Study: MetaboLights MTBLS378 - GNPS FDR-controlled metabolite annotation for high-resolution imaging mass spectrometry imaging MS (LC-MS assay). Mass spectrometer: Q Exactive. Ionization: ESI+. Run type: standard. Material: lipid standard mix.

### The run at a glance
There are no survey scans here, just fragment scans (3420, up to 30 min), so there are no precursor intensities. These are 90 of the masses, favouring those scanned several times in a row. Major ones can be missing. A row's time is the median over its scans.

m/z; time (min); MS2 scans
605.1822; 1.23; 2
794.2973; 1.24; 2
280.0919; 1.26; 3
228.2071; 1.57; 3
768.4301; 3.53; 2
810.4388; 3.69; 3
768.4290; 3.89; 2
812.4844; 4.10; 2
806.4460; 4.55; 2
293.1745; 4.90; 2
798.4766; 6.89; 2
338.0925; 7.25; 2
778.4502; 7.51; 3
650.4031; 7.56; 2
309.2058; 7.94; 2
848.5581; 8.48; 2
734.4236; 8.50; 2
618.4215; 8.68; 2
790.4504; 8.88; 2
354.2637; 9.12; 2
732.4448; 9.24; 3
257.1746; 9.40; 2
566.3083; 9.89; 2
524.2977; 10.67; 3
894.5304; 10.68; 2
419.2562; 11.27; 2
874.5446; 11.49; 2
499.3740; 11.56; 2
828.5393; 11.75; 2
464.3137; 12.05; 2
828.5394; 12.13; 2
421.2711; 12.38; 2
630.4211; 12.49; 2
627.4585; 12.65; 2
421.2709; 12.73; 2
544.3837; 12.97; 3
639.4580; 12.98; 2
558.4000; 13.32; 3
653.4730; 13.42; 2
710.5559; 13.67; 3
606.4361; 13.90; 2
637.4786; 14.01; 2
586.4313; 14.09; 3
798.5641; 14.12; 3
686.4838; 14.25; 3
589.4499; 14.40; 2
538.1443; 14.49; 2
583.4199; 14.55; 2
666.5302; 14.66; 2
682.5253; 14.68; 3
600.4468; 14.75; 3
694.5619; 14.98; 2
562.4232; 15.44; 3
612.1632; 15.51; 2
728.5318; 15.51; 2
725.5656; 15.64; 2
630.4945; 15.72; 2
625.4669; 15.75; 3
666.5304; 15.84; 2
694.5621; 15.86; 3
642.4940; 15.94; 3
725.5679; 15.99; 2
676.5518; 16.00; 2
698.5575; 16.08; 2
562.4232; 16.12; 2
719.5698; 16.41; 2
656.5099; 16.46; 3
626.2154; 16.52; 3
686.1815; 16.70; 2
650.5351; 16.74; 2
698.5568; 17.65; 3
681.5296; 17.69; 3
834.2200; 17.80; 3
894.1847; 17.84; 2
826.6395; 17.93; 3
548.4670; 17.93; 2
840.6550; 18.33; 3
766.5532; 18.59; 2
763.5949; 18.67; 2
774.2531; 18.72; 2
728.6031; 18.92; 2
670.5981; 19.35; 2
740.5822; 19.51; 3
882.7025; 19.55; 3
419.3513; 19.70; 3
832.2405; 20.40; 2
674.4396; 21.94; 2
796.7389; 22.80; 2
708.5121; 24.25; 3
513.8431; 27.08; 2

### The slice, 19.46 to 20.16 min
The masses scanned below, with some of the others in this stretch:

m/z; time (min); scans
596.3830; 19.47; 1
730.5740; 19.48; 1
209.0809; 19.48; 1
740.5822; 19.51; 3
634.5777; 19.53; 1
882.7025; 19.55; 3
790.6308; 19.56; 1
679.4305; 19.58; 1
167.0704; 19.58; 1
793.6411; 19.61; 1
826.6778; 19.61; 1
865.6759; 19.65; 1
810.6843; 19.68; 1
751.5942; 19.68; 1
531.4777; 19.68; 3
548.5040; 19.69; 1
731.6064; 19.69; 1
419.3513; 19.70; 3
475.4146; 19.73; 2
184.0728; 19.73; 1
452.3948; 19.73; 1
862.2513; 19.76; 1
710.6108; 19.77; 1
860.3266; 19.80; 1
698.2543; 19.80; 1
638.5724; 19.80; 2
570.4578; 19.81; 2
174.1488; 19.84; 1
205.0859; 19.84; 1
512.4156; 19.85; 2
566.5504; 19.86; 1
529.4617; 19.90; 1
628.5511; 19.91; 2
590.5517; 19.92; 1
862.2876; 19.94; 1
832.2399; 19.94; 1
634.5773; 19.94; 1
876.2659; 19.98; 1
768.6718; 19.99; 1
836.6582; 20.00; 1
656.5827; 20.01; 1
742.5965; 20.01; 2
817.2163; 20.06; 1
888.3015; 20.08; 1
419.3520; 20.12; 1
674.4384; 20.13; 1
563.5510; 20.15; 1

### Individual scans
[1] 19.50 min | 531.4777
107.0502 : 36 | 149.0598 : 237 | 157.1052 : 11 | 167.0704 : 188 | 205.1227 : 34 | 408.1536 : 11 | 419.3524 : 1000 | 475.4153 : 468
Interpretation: Likely Irganox 1076, CCCCCCCCCCCCCCCCCCOC(=O)CCc1cc(C(C)(C)C)c(O)c(C(C)(C)C)c1 or a close isomer (C35H62O3, [M+H]+). Confidence 0.90.
Peak assignments:
- 149.0598 C9H9O2+
- 167.0704 C9H11O3+
- 419.3524 C27H47O3+ loss of C8H16
- 475.4153 C31H55O3+ loss of C4H8
Structure candidates for C35H62O3 [M+H]+, most likely first:
- Irganox 1076, CCCCCCCCCCCCCCCCCCOC(=O)CCc1cc(C(C)(C)C)c(O)c(C(C)(C)C)c1, p=48%
- other, p=52%

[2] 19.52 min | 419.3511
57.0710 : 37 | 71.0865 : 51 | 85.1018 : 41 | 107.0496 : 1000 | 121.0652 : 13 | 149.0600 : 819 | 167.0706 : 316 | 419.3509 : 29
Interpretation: Likely formula C27H46O3 ([M+H]+, ion C27H47O3+). Confidence 0.96.
Peak assignments:
- 71.0865 C5H11+
- 85.1018 C6H13+
- 107.0496 C7H7O+
- 149.0600 C9H9O2+
- 167.0706 C9H11O3+
- 419.3509 C27H47O3+ precursor
Structure candidates for C27H46O3 [M+H]+, most likely first:
- octadecyl 3-(4-hydroxyphenyl)propanoate, CCCCCCCCCCCCCCCCCCOC(=O)CCc1ccc(O)cc1, p=29%
- other, p=71%

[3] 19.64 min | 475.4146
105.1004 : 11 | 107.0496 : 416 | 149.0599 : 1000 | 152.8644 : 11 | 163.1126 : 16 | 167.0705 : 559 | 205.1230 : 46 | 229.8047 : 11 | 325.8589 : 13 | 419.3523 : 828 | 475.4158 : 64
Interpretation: [M+H]+ of C31H54O3; a weak lead is octadecyl 3-(3-tert-butyl-4-hydroxyphenyl)propanoate, CCCCCCCCCCCCCCCCCCOC(=O)CCc1ccc(O)c(C(C)(C)C)c1 or something close to it. Confidence 0.52.
Peak assignments:
- 107.0496 C7H7O+
- 149.0599 C9H9O2+
- 167.0705 C9H11O3+
- 205.1230 C13H17O2+
- 419.3523 C27H47O3+ loss of C4H8
- 475.4158 C31H55O3+ precursor
Structure candidates for C31H54O3 [M+H]+, most likely first:
- octadecyl 3-(3-tert-butyl-4-hydroxyphenyl)propanoate, CCCCCCCCCCCCCCCCCCOC(=O)CCc1ccc(O)c(C(C)(C)C)c1, p=35%
- tetradecyl 3-(3,5-ditert-butyl-4-hydroxyphenyl)propanoate, CCCCCCCCCCCCCCOC(=O)CCc1cc(C(C)(C)C)c(O)c(C(C)(C)C)c1, p=6%
- octadecan-2-yl 3-(3-tert-butyl-4-hydroxyphenyl)propanoate, CCCCCCCCCCCCCCCCC(C)OC(=O)CCc1ccc(O)c(C(C)(C)C)c1, p=4%
- octadecyl 3-(2-tert-butyl-4-hydroxyphenyl)propanoate, CCCCCCCCCCCCCCCCCCOC(=O)CCc1ccc(O)cc1C(C)(C)C, p=4%
- other, p=51%

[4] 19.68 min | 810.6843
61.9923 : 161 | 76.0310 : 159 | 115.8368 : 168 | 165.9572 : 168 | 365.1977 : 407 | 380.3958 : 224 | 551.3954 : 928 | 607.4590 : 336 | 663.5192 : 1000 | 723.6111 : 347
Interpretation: Tentative composition C48H92NO8+. This scan alone may not settle the call.

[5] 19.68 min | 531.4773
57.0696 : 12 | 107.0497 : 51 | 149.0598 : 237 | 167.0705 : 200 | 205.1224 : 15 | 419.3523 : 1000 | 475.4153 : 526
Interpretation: Likely Irganox 1076, CCCCCCCCCCCCCCCCCCOC(=O)CCc1cc(C(C)(C)C)c(O)c(C(C)(C)C)c1 or a close isomer (C35H62O3, [M+H]+). Confidence 0.90.
Peak assignments:
- 107.0497 C7H7O+
- 149.0598 C9H9O2+
- 167.0705 C9H11O3+
- 419.3523 C27H47O3+ loss of C8H16
- 475.4153 C31H55O3+ loss of C4H8
Structure candidates for C35H62O3 [M+H]+, most likely first:
- Irganox 1076, CCCCCCCCCCCCCCCCCCOC(=O)CCc1cc(C(C)(C)C)c(O)c(C(C)(C)C)c1, p=48%
- other, p=52%

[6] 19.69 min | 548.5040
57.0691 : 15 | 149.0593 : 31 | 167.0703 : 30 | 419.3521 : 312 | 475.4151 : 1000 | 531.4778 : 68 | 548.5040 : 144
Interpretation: Likely Irganox 1076, CCCCCCCCCCCCCCCCCCOC(=O)CCc1cc(C(C)(C)C)c(O)c(C(C)(C)C)c1 or a close isomer (C35H62O3, [M+NH4]+). Confidence 0.75. Class: Fatty Acyls.
Peak assignments:
- 419.3521 C27H47O3+ loss of C8H19N
- 475.4151 C31H55O3+ loss of C4H11N
- 531.4778 C35H63O3+ loss of NH3
- 548.5040 C35H66NO3+ precursor

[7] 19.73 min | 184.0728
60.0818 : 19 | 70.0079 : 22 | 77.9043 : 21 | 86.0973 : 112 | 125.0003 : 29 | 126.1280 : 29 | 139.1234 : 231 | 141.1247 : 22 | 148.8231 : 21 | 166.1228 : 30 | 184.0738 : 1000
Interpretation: Formula: undetermined. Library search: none.

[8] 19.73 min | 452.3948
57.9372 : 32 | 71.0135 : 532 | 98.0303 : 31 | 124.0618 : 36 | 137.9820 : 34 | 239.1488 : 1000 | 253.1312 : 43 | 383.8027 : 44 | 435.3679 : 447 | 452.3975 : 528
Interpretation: Neutral losses: NH3 to 435.3679. Fragments with one fitting formula: 71.0135 C3H3O2+. Formula: undetermined. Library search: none.

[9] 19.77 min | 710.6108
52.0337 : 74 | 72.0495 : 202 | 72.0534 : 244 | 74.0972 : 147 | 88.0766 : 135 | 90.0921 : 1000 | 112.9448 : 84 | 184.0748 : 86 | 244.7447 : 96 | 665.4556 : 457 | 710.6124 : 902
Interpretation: Fragments with one fitting formula: 90.0921 C4H12NO+, 74.0972 C4H12N+. Formula: undetermined. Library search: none.

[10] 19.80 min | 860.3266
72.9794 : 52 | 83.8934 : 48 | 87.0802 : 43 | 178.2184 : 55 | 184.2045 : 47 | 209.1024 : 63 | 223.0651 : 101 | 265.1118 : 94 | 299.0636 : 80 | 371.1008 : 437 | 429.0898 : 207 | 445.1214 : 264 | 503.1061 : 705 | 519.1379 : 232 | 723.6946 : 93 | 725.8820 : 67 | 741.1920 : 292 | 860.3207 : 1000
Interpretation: Reads as siloxane background ion. This scan alone may not settle the call. Confidence 0.93.

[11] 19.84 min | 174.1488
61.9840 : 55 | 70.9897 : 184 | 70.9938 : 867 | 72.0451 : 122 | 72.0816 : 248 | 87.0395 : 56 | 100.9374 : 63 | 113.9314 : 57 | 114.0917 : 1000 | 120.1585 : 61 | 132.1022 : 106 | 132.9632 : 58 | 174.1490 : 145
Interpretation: Tentative composition C9H20NO2+. This scan alone may not settle the call. Confidence 0.64.
Peak assignments:
- 72.0451 C3H6NO+ loss of C6H14O
- 72.0816 C4H10N+ loss of C5H10O2
- 114.0917 C6H12NO+ loss of C3H8O
- 132.1022 C6H14NO2+ loss of C3H6
- 174.1490 C9H20NO2+ precursor

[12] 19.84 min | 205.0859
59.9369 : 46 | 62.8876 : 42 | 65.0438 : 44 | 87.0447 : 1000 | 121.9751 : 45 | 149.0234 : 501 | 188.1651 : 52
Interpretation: Ion formula C12H13O3+; adduct and structure open. May be an in-source fragment. Confidence 0.98.
Peak assignments:
- 87.0447 C4H7O2+ loss of C8H6O
- 149.0234 C8H5O3+ loss of C4H8

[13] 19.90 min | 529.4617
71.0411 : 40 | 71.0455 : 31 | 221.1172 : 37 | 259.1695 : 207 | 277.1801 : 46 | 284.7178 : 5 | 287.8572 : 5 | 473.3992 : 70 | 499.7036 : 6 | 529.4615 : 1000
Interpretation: Tentative composition C35H61O3+. This scan alone may not settle the call. Confidence 0.52.
Peak assignments:
- 221.1172 C13H17O3+
- 259.1695 C17H23O2+
- 277.1801 C17H25O3+
- 473.3992 C31H53O3+ loss of C4H8
- 529.4615 C35H61O3+ precursor
Structure candidates for C35H60O3 [M+H]+, most likely first:
- CCCCCCCCCCCCCCCCCCOC(=O)C=Cc1cc(C(C)(C)C)c(O)c(C(C)(C)C)c1, p=29%
- other, p=71%

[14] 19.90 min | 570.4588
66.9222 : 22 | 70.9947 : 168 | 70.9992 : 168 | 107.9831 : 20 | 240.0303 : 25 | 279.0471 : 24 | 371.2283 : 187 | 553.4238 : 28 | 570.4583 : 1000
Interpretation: Tentative composition C29H64NO9+. This scan alone may not settle the call.

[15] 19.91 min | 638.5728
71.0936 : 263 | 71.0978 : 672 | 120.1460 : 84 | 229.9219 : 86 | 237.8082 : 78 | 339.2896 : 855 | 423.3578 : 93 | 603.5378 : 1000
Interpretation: Level 3: DG 18:1_18:1 | C39H72O5 | [M+NH4]+.
Peak assignments:
- 339.2896 C21H39O3+
- 603.5378 C39H71O4+ loss of H2O + NH3

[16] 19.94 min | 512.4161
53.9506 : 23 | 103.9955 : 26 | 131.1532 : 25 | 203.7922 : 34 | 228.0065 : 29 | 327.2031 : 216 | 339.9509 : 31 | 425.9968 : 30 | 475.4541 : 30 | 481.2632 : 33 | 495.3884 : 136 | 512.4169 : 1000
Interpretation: Likely formula C26H54O8 ([M+NH4]+, ion C26H58NO8+). This scan alone may not settle the call. Confidence 0.76.
Peak assignments:
- 327.2031 C14H31O8+ loss of C12H27N
- 495.3884 C26H55O8+ loss of NH3
- 512.4169 C26H58NO8+ precursor
Structure candidates for C26H54O8 [M+NH4]+, most likely first:
- Dodecylheptaglycol, CCCCCCCCCCCCOCCOCCOCCOCCOCCOCCOCCO, p=34%
- other, p=66%

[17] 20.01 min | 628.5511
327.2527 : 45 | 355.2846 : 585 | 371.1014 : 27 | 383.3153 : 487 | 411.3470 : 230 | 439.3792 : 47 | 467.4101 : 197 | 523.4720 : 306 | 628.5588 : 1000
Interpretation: Level 3: TG 34:0 | C37H70O6 | [M+NH4]+. Sum composition; the individual chains are not resolved.
Peak assignments:
- 327.2527 C19H35O4+
- 355.2846 C21H39O4+
- 383.3153 C23H43O4+
- 411.3470 C25H47O4+
- 439.3792 C27H51O4+ loss of C10H23NO2
- 467.4101 C29H55O4+ loss of C8H19NO2
- 523.4720 C33H63O4+ loss of C4H11NO2
- 628.5588 C37H74NO6+ precursor

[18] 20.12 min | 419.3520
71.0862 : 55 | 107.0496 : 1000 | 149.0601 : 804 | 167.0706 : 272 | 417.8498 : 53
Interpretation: Ion formula C27H47O3+; adduct and structure open. May be an in-source fragment. Confidence 0.99.
Peak assignments:
- 71.0862 C5H11+
- 107.0496 C7H7O+
- 149.0601 C9H9O2+
- 167.0706 C9H11O3+

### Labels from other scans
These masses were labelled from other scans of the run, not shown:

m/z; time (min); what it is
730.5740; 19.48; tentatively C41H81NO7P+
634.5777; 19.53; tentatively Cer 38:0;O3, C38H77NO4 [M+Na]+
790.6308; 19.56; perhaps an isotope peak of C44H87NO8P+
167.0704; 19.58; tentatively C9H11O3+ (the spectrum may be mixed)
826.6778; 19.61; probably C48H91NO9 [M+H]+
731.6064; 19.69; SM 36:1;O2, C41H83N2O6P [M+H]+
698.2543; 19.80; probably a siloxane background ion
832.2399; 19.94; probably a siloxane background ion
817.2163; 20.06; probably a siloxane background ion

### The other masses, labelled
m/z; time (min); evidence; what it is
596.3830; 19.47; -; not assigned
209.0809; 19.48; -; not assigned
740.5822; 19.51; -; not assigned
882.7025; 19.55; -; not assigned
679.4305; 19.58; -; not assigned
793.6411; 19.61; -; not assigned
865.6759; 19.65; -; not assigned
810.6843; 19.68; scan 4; tentatively C48H92NO8+
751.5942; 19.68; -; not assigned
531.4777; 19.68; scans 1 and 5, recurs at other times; likely Irganox 1076 or an isomer, C35H62O3 [M+H]+, usually a lab contaminant (perhaps background, or a peak's tail)
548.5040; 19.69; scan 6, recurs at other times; likely Irganox 1076 or an isomer, C35H62O3 [M+NH4]+, usually a lab contaminant (perhaps background, or a peak's tail)
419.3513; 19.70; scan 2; probably C27H46O3 [M+H]+
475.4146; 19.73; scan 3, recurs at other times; tentatively octadecyl 3-(3-tert-butyl-4-hydroxyphenyl)propanoate or an isomer, C31H54O3 [M+H]+, usually a lab contaminant (perhaps background, or a peak's tail)
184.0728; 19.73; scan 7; not assigned
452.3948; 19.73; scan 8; not assigned
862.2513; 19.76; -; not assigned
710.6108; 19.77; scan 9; not assigned
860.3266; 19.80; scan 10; probably a siloxane background ion
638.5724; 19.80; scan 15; DG 18:1_18:1, C39H72O5 [M+NH4]+
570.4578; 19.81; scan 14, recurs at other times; tentatively C29H64NO9+ (perhaps background, or a peak's tail)
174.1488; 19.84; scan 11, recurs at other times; tentatively C9H20NO2+ (perhaps background, or a peak's tail)
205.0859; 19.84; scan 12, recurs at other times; C12H13O3+ (perhaps background, or a peak's tail)
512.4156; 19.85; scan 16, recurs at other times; probably C26H54O8 [M+NH4]+ (perhaps background, or a peak's tail)
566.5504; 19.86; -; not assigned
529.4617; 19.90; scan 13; tentatively C35H61O3+
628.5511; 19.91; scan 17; TG 34:0, C37H70O6 [M+NH4]+
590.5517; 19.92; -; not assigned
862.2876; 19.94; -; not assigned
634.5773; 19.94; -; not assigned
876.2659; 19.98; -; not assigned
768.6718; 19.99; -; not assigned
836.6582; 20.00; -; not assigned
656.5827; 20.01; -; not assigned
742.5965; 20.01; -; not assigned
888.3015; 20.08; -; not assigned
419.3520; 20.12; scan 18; C27H47O3+
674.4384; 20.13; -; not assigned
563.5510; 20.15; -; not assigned